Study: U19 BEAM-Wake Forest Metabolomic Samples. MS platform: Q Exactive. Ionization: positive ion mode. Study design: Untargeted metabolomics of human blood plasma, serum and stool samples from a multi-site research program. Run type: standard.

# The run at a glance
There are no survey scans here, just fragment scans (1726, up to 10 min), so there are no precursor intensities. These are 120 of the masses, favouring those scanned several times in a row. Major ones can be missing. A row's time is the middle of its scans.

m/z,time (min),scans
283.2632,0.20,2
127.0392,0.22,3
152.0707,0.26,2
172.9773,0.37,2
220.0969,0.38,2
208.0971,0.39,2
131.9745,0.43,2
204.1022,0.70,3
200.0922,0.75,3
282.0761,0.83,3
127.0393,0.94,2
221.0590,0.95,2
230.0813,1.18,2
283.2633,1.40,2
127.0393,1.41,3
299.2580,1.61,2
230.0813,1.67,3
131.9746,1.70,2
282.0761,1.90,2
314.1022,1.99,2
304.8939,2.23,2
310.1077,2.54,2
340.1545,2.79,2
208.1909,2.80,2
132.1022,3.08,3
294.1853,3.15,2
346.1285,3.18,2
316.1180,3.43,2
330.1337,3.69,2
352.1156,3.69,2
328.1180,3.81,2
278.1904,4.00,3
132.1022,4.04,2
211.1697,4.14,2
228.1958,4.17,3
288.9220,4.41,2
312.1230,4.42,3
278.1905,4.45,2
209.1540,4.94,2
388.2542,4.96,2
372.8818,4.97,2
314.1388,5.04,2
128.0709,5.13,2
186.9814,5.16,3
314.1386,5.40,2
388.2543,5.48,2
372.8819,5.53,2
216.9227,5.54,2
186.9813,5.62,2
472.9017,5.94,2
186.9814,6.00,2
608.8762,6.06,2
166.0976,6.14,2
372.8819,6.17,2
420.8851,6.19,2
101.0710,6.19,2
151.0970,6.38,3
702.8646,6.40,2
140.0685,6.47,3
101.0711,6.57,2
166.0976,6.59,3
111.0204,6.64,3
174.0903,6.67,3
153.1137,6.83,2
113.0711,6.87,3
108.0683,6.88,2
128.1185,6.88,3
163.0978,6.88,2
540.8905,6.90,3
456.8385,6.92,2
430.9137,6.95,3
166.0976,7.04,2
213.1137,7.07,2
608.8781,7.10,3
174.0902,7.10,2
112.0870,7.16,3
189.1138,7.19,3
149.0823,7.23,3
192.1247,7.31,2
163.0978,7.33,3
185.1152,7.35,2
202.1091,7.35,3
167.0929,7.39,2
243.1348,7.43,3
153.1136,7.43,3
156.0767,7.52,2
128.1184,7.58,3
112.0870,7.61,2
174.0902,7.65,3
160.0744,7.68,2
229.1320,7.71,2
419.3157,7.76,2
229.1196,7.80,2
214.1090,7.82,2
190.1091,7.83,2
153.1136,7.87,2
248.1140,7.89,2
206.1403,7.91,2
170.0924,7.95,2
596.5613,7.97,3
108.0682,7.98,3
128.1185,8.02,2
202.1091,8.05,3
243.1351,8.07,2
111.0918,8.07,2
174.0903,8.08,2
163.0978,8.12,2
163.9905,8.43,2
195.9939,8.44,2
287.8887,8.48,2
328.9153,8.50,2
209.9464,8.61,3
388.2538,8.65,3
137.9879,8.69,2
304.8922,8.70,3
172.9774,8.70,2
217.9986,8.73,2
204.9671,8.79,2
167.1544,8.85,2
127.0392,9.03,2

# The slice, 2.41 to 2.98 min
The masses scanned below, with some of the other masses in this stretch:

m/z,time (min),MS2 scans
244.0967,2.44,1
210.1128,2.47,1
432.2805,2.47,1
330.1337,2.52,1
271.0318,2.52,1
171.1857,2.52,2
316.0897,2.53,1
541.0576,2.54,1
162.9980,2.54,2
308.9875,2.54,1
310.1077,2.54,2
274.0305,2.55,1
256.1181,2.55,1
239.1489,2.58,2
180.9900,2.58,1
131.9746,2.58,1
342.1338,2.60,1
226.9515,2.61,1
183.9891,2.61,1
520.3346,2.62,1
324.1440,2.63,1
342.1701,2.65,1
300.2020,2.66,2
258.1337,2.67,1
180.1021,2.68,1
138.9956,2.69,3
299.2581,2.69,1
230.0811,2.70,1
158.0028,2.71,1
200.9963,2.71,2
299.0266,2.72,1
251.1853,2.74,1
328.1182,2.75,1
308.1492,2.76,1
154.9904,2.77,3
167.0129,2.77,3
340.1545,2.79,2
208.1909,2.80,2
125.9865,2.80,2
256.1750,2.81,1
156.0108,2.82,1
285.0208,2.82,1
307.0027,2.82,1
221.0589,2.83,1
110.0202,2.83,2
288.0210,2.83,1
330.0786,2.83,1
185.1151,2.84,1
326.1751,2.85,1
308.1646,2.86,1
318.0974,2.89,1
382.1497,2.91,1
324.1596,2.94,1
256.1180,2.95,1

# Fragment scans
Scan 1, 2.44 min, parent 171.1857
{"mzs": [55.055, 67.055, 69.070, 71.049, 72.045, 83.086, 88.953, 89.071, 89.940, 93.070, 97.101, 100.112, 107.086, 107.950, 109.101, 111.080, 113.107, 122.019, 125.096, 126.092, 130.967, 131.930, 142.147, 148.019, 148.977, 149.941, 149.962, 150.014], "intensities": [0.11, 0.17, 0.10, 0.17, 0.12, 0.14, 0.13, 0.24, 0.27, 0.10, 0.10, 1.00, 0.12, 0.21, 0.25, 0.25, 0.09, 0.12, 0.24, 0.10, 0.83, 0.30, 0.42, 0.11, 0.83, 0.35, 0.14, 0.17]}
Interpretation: Composition C10H23N2+; not identified further. This scan alone may not settle the call. Much of the strong signal is not assigned to this ion.

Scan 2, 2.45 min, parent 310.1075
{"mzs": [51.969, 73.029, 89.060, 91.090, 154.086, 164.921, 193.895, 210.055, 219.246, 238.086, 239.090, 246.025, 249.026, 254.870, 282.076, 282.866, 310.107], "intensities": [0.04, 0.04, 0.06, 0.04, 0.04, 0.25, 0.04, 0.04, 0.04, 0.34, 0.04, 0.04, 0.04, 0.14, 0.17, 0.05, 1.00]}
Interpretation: Best ion formula, uncertain: C18H16NO4+. This scan alone may not settle the call.

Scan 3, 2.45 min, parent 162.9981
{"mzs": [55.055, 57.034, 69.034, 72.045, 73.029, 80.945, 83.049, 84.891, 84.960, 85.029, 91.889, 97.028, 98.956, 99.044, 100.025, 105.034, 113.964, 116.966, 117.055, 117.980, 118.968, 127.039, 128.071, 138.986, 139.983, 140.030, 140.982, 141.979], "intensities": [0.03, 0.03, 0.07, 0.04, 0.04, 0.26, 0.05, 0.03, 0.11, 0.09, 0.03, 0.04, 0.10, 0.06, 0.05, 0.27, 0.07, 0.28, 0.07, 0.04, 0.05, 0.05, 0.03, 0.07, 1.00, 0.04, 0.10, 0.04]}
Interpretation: Reads as inorganic or metal-containing ion. This scan alone may not settle the call. (p = 0.78)

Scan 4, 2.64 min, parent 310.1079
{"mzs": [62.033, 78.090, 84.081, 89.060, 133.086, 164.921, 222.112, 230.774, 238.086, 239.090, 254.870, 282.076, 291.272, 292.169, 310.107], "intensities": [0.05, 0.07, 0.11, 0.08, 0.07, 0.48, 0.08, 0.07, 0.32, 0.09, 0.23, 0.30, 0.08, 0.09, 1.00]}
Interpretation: Best ion formula, uncertain: C18H16NO4+. This scan alone may not settle the call.

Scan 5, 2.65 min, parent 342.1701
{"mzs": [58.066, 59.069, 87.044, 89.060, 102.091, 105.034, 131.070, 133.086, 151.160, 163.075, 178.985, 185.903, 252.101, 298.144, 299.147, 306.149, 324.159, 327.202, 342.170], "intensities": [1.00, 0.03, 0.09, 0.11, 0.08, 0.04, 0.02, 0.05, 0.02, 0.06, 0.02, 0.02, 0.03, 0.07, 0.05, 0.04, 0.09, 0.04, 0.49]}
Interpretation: Composition C20H24NO4+; not identified further. (p = 1.00).
Fragment ions: 58.066 C3H8N+; 87.044 C4H7O2+; 102.091 C5H12NO+; 105.034 C7H5O+; 163.075 C10H11O2+; 298.144 C18H20NO3+; 324.159 C20H22NO3+; 342.170 C20H24NO4+ precursor

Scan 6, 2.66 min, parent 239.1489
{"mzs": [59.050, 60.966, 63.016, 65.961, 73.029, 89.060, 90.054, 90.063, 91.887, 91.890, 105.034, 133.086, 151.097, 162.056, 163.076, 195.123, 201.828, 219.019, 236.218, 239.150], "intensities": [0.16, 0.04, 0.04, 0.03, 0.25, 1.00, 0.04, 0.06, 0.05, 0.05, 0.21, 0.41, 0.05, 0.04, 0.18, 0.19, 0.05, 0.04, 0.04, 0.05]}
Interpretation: [M+H]+ of C10H22O6; best candidate, uncertain: pentaethylene glycol, OCCOCCOCCOCCOCCO. (p = 0.54).
Fragment ions: 59.050 C3H7O+; 73.029 C3H5O2+; 89.060 C4H9O2+; 105.034 C7H5O+; 133.086 C6H13O3+; 151.097 C6H15O4+; 195.123 C8H19O5+; 239.150 C10H23O6+ precursor
Candidates for C10H22O6 [M+H]+, with the chance of each: pentaethylene glycol, OCCOCCOCCOCCOCCO (54%); something else (46%)

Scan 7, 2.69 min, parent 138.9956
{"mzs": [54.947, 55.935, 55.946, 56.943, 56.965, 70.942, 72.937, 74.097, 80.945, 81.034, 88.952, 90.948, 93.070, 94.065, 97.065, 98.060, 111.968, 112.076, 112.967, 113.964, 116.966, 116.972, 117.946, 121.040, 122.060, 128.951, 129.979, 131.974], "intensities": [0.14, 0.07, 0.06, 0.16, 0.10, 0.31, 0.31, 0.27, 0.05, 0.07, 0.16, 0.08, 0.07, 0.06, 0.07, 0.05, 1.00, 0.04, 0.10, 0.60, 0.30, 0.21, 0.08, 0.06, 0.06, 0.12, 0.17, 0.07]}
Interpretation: Reads as inorganic or metal-containing ion. (p = 0.80)

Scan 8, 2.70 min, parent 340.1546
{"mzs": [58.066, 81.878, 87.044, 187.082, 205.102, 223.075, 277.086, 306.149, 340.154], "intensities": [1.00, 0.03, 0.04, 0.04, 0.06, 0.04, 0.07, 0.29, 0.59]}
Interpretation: Composition C20H22NO4+; not identified further. This scan alone may not settle the call. (p = 0.94).
Fragment ions: 58.066 C3H8N+; 87.044 C4H7O2+; 205.102 C16H13+; 223.075 C15H11O2+; 277.086 C18H13O3+; 340.154 C20H22NO4+ precursor

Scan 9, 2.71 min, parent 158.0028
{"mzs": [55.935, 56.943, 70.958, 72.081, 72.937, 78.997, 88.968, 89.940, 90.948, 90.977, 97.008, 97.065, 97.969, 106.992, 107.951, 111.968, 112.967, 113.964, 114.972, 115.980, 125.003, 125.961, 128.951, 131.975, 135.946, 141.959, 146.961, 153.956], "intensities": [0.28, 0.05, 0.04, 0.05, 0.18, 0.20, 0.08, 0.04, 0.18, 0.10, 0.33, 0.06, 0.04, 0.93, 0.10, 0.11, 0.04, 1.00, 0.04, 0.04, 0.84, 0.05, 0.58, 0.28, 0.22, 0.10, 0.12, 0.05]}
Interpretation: Not annotated.

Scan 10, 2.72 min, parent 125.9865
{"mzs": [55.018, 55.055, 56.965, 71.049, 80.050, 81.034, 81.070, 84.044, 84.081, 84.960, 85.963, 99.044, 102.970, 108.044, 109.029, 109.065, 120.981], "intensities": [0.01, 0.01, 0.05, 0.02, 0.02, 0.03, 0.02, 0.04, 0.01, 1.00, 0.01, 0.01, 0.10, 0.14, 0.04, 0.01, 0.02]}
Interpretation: Probably not a sample metabolite as such: calcium adduct ion, CaC3H4NO2+. (p = 0.65)

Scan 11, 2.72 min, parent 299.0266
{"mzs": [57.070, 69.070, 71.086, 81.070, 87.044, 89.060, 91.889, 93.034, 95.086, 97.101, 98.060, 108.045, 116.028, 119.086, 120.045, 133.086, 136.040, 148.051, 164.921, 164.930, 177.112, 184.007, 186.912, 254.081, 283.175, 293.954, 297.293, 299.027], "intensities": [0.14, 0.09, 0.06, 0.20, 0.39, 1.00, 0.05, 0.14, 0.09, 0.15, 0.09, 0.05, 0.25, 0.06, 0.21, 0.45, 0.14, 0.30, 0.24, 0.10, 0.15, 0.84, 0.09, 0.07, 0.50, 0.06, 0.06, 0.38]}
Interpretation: C10H11N4O3S2+; most likely C10H10N4O3S2 as [M+H]+. No structure assigned.

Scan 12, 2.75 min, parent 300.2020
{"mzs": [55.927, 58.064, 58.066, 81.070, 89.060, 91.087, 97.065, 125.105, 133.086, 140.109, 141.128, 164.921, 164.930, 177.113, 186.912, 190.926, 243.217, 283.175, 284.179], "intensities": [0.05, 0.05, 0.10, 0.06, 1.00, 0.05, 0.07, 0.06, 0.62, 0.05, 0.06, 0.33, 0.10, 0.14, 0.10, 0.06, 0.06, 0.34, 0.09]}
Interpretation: [M+NH4]+ of C12H26O7; best candidate, uncertain: Hexaethylene glycol, OCCOCCOCCOCCOCCOCCO. (p = 0.66). Likely class: Organooxygen compounds.
Fragment ions: 81.070 C6H9+; 89.060 C4H9O2+; 97.065 C6H9O+; 133.086 C6H13O3+; 141.128 C9H17O+; 283.175 C12H27O7+
Candidates for C12H26O7 [M+NH4]+, with the chance of each: Hexaethylene glycol, OCCOCCOCCOCCOCCOCCO (66%); something else (34%)

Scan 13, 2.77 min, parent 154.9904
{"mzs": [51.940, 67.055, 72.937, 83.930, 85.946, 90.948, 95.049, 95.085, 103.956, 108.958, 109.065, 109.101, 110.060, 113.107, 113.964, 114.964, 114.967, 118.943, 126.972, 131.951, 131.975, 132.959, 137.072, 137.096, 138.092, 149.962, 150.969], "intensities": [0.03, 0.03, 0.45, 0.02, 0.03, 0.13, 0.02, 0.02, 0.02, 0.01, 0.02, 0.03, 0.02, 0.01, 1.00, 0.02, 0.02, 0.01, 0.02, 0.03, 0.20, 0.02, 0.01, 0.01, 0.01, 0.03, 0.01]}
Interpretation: Reads as inorganic or metal-containing ion. (p = 0.80)

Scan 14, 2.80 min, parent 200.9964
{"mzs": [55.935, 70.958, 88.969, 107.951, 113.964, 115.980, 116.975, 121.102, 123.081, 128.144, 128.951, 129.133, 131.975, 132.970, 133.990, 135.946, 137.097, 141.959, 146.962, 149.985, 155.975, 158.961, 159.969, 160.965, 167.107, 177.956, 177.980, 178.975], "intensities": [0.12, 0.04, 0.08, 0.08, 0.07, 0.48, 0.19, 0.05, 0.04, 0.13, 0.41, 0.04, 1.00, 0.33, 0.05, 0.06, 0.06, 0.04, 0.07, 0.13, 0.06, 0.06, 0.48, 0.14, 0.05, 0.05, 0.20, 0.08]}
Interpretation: Reads as inorganic or metal-containing ion. (p = 0.80)

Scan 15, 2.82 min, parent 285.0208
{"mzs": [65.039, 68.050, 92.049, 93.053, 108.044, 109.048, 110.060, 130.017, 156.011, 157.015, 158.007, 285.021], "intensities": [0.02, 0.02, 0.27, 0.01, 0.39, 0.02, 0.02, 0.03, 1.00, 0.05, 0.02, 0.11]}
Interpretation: Sulfachloropyridazine, C10H9ClN4O2S, [M+H]+, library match (level 2). SMILES Nc1ccc(S(=O)(=O)Nc2ccc(Cl)nn2)cc1 The spectrum does not separate it from Sulfaclozine (Nc1ccc(S(=O)(=O)Nc2cncc(Cl)n2)cc1).
Fragment ions: 65.039 C5H5+; 68.050 C4H6N+; 92.049 C6H6N+; 108.044 C6H6NO+; 110.060 C6H8NO+; 130.017 C4H5ClN3+; 156.011 C6H6NO2S+; 285.021 C10H10ClN4O2S+ precursor

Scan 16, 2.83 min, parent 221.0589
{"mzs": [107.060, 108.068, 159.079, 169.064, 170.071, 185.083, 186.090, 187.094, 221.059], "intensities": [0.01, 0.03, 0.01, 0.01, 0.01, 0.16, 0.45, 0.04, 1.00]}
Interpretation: C10H10ClN4+; most likely C10H9ClN4 as [M+H]+. No structure assigned. (p = 0.98).
Fragment ions: 185.083 C10H9N4+; 186.090 C10H10N4+•; 221.059 C10H10ClN4+ precursor
Candidates for C10H9ClN4 [M+H]+, with the chance of each: 4-N-(6-chloropyridazin-3-yl)benzene-1,4-diamine, Nc1ccc(Nc2ccc(Cl)nn2)cc1 (15%); 4-N-(5-chloropyrimidin-2-yl)benzene-1,4-diamine, Nc1ccc(Nc2ncc(Cl)cn2)cc1 (4%); Nc1ccc(Nc2nccc(Cl)n2)cc1 (in silico) (3%); something else (78%)

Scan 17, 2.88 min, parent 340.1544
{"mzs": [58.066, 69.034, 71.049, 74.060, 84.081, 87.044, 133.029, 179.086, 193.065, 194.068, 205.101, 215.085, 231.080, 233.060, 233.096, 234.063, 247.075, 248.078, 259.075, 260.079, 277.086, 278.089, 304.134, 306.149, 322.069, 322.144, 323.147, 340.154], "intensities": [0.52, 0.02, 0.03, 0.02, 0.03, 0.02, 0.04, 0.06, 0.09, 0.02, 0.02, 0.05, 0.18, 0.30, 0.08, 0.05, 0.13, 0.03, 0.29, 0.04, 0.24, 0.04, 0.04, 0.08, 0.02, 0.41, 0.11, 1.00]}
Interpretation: C20H22NO4+; most likely C20H21NO4 as [M+H]+. No structure assigned. (p = 0.93).
Fragment ions: 58.066 C3H8N+; 71.049 C4H7O+; 84.081 C5H10N+; 87.044 C4H7O2+; 133.029 C8H5O2+; 179.086 C14H11+; 193.065 C14H9O+; 215.085 C17H11+; 231.080 C17H11O+; 233.096 C17H13O+; 247.075 C17H11O2+; 259.075 C18H11O2+; 277.086 C18H13O3+; 304.134 C20H18NO2+; 322.144 C20H20NO3+; 340.154 C20H22NO4+ precursor

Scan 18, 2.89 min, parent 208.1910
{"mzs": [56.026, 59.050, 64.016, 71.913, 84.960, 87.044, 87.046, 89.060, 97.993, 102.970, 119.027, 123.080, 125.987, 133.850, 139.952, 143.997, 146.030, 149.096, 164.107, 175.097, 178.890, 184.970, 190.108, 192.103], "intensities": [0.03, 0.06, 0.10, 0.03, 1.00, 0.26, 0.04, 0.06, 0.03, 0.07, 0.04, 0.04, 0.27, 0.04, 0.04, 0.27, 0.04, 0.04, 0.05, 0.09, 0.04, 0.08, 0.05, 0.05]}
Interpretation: Reads as inorganic or metal-containing ion. This scan alone may not settle the call. (p = 0.78)

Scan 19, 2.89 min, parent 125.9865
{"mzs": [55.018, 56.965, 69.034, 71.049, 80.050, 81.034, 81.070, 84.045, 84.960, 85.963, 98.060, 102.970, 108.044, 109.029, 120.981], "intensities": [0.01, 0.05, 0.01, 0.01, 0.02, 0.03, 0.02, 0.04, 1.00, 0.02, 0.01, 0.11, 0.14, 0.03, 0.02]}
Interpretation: Probably not a sample metabolite as such: calcium adduct ion, CaC3H4NO2+. (p = 0.65)

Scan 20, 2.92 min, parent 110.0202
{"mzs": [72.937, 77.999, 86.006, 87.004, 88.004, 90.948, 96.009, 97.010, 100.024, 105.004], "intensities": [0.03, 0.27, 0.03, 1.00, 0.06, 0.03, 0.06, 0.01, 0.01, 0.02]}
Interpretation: Reads as inorganic or metal-containing ion. This scan alone may not settle the call. (p = 0.89)

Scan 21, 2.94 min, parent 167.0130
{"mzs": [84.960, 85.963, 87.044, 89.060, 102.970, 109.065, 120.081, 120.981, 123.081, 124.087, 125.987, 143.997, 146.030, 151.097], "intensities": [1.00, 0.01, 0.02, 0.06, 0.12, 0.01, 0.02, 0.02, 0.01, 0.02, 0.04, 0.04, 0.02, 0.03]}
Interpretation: Reads as inorganic or metal-containing ion. (p = 0.80)

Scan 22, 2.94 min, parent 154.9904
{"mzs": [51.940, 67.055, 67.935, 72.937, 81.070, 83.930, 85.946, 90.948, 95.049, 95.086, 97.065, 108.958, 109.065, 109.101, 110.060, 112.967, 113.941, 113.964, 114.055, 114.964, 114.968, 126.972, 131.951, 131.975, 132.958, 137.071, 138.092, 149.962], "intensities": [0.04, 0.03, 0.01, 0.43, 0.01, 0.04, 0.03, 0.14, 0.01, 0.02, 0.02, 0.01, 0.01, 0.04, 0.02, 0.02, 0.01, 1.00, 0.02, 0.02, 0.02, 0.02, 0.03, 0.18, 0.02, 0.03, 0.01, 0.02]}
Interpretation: Reads as inorganic or metal-containing ion. (p = 0.80)

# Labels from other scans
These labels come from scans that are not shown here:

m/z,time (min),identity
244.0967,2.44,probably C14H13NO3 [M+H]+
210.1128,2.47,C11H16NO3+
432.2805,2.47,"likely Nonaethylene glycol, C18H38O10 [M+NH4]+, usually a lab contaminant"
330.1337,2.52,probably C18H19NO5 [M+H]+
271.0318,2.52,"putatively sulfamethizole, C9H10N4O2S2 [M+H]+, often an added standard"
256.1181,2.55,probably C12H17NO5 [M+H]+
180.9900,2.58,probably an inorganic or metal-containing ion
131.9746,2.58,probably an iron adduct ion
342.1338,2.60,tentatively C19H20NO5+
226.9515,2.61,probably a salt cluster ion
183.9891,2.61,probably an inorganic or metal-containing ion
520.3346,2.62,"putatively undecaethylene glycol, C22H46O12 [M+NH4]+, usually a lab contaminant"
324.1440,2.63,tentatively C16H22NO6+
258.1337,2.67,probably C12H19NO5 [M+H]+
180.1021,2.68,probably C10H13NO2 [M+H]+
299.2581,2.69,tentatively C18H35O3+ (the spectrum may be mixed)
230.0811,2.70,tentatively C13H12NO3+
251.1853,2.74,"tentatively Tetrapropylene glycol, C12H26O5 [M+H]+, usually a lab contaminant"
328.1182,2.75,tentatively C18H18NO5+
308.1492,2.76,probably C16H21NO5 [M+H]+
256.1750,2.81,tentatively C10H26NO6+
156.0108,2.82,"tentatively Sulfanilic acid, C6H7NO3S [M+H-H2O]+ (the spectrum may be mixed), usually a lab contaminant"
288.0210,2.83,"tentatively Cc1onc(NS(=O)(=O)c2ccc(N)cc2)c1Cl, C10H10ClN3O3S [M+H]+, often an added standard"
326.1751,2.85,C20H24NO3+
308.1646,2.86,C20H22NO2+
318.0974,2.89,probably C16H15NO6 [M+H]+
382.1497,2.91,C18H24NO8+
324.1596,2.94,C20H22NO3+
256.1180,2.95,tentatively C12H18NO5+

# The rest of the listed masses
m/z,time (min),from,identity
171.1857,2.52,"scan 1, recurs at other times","probably C10H23N2+ (the spectrum may be mixed) (perhaps background, or a peak's tail)"
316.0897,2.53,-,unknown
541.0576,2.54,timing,"probably [2M+H]+ of the molecule that gives 271.0318 (putatively sulfamethizole), often an added standard"
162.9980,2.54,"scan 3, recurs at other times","probably an inorganic or metal-containing ion (perhaps background, or a peak's tail)"
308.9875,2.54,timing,"probably [M+K]+ of the molecule that gives 271.0318 (putatively sulfamethizole), often an added standard"
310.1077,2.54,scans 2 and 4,tentatively C18H16NO4+
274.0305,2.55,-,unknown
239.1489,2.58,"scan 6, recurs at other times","tentatively pentaethylene glycol, C10H22O6 [M+H]+, usually a lab contaminant (perhaps background, or a peak's tail)"
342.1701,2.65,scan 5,C20H24NO4+
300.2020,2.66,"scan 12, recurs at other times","tentatively Hexaethylene glycol, C12H26O7 [M+NH4]+, usually a lab contaminant (perhaps background, or a peak's tail)"
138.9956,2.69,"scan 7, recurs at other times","probably an inorganic or metal-containing ion (perhaps background, or a peak's tail)"
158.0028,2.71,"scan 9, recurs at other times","unknown (perhaps background, or a peak's tail)"
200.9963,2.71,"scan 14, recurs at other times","probably an inorganic or metal-containing ion (perhaps background, or a peak's tail)"
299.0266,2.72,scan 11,probably C10H10N4O3S2 [M+H]+
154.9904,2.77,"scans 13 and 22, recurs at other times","probably an inorganic or metal-containing ion (perhaps background, or a peak's tail)"
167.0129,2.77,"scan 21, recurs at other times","probably an inorganic or metal-containing ion (perhaps background, or a peak's tail)"
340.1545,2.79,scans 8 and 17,probably C20H21NO4 [M+H]+
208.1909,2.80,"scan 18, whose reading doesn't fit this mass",unknown
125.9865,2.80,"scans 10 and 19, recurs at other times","probably a calcium adduct ion (perhaps background, or a peak's tail)"
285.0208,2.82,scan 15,"putatively Sulfachloropyridazine or an isomer, C10H9ClN4O2S [M+H]+, often an added standard"
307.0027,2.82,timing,"probably [M+Na]+ of the molecule that gives 285.0208 (putatively Sulfachloropyridazine or an isomer), often an added standard"
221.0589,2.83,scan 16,probably C10H9ClN4 [M+H]+
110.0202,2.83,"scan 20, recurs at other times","probably an inorganic or metal-containing ion (perhaps background, or a peak's tail)"
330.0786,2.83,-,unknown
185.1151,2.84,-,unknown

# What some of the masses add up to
- At 2.52 min, 3 masses probably come from one molecule, putatively sulfamethizole (C9H10N4O2S2), often an added standard: 271.0318 [M+H]+, 308.9875 [M+K]+ and 541.0576 [2M+H]+.
- At 2.82 min, 2 masses probably come from one molecule, putatively Sulfachloropyridazine or an isomer (C10H9ClN4O2S), often an added standard: 285.0208 [M+H]+ and 307.0027 [M+Na]+.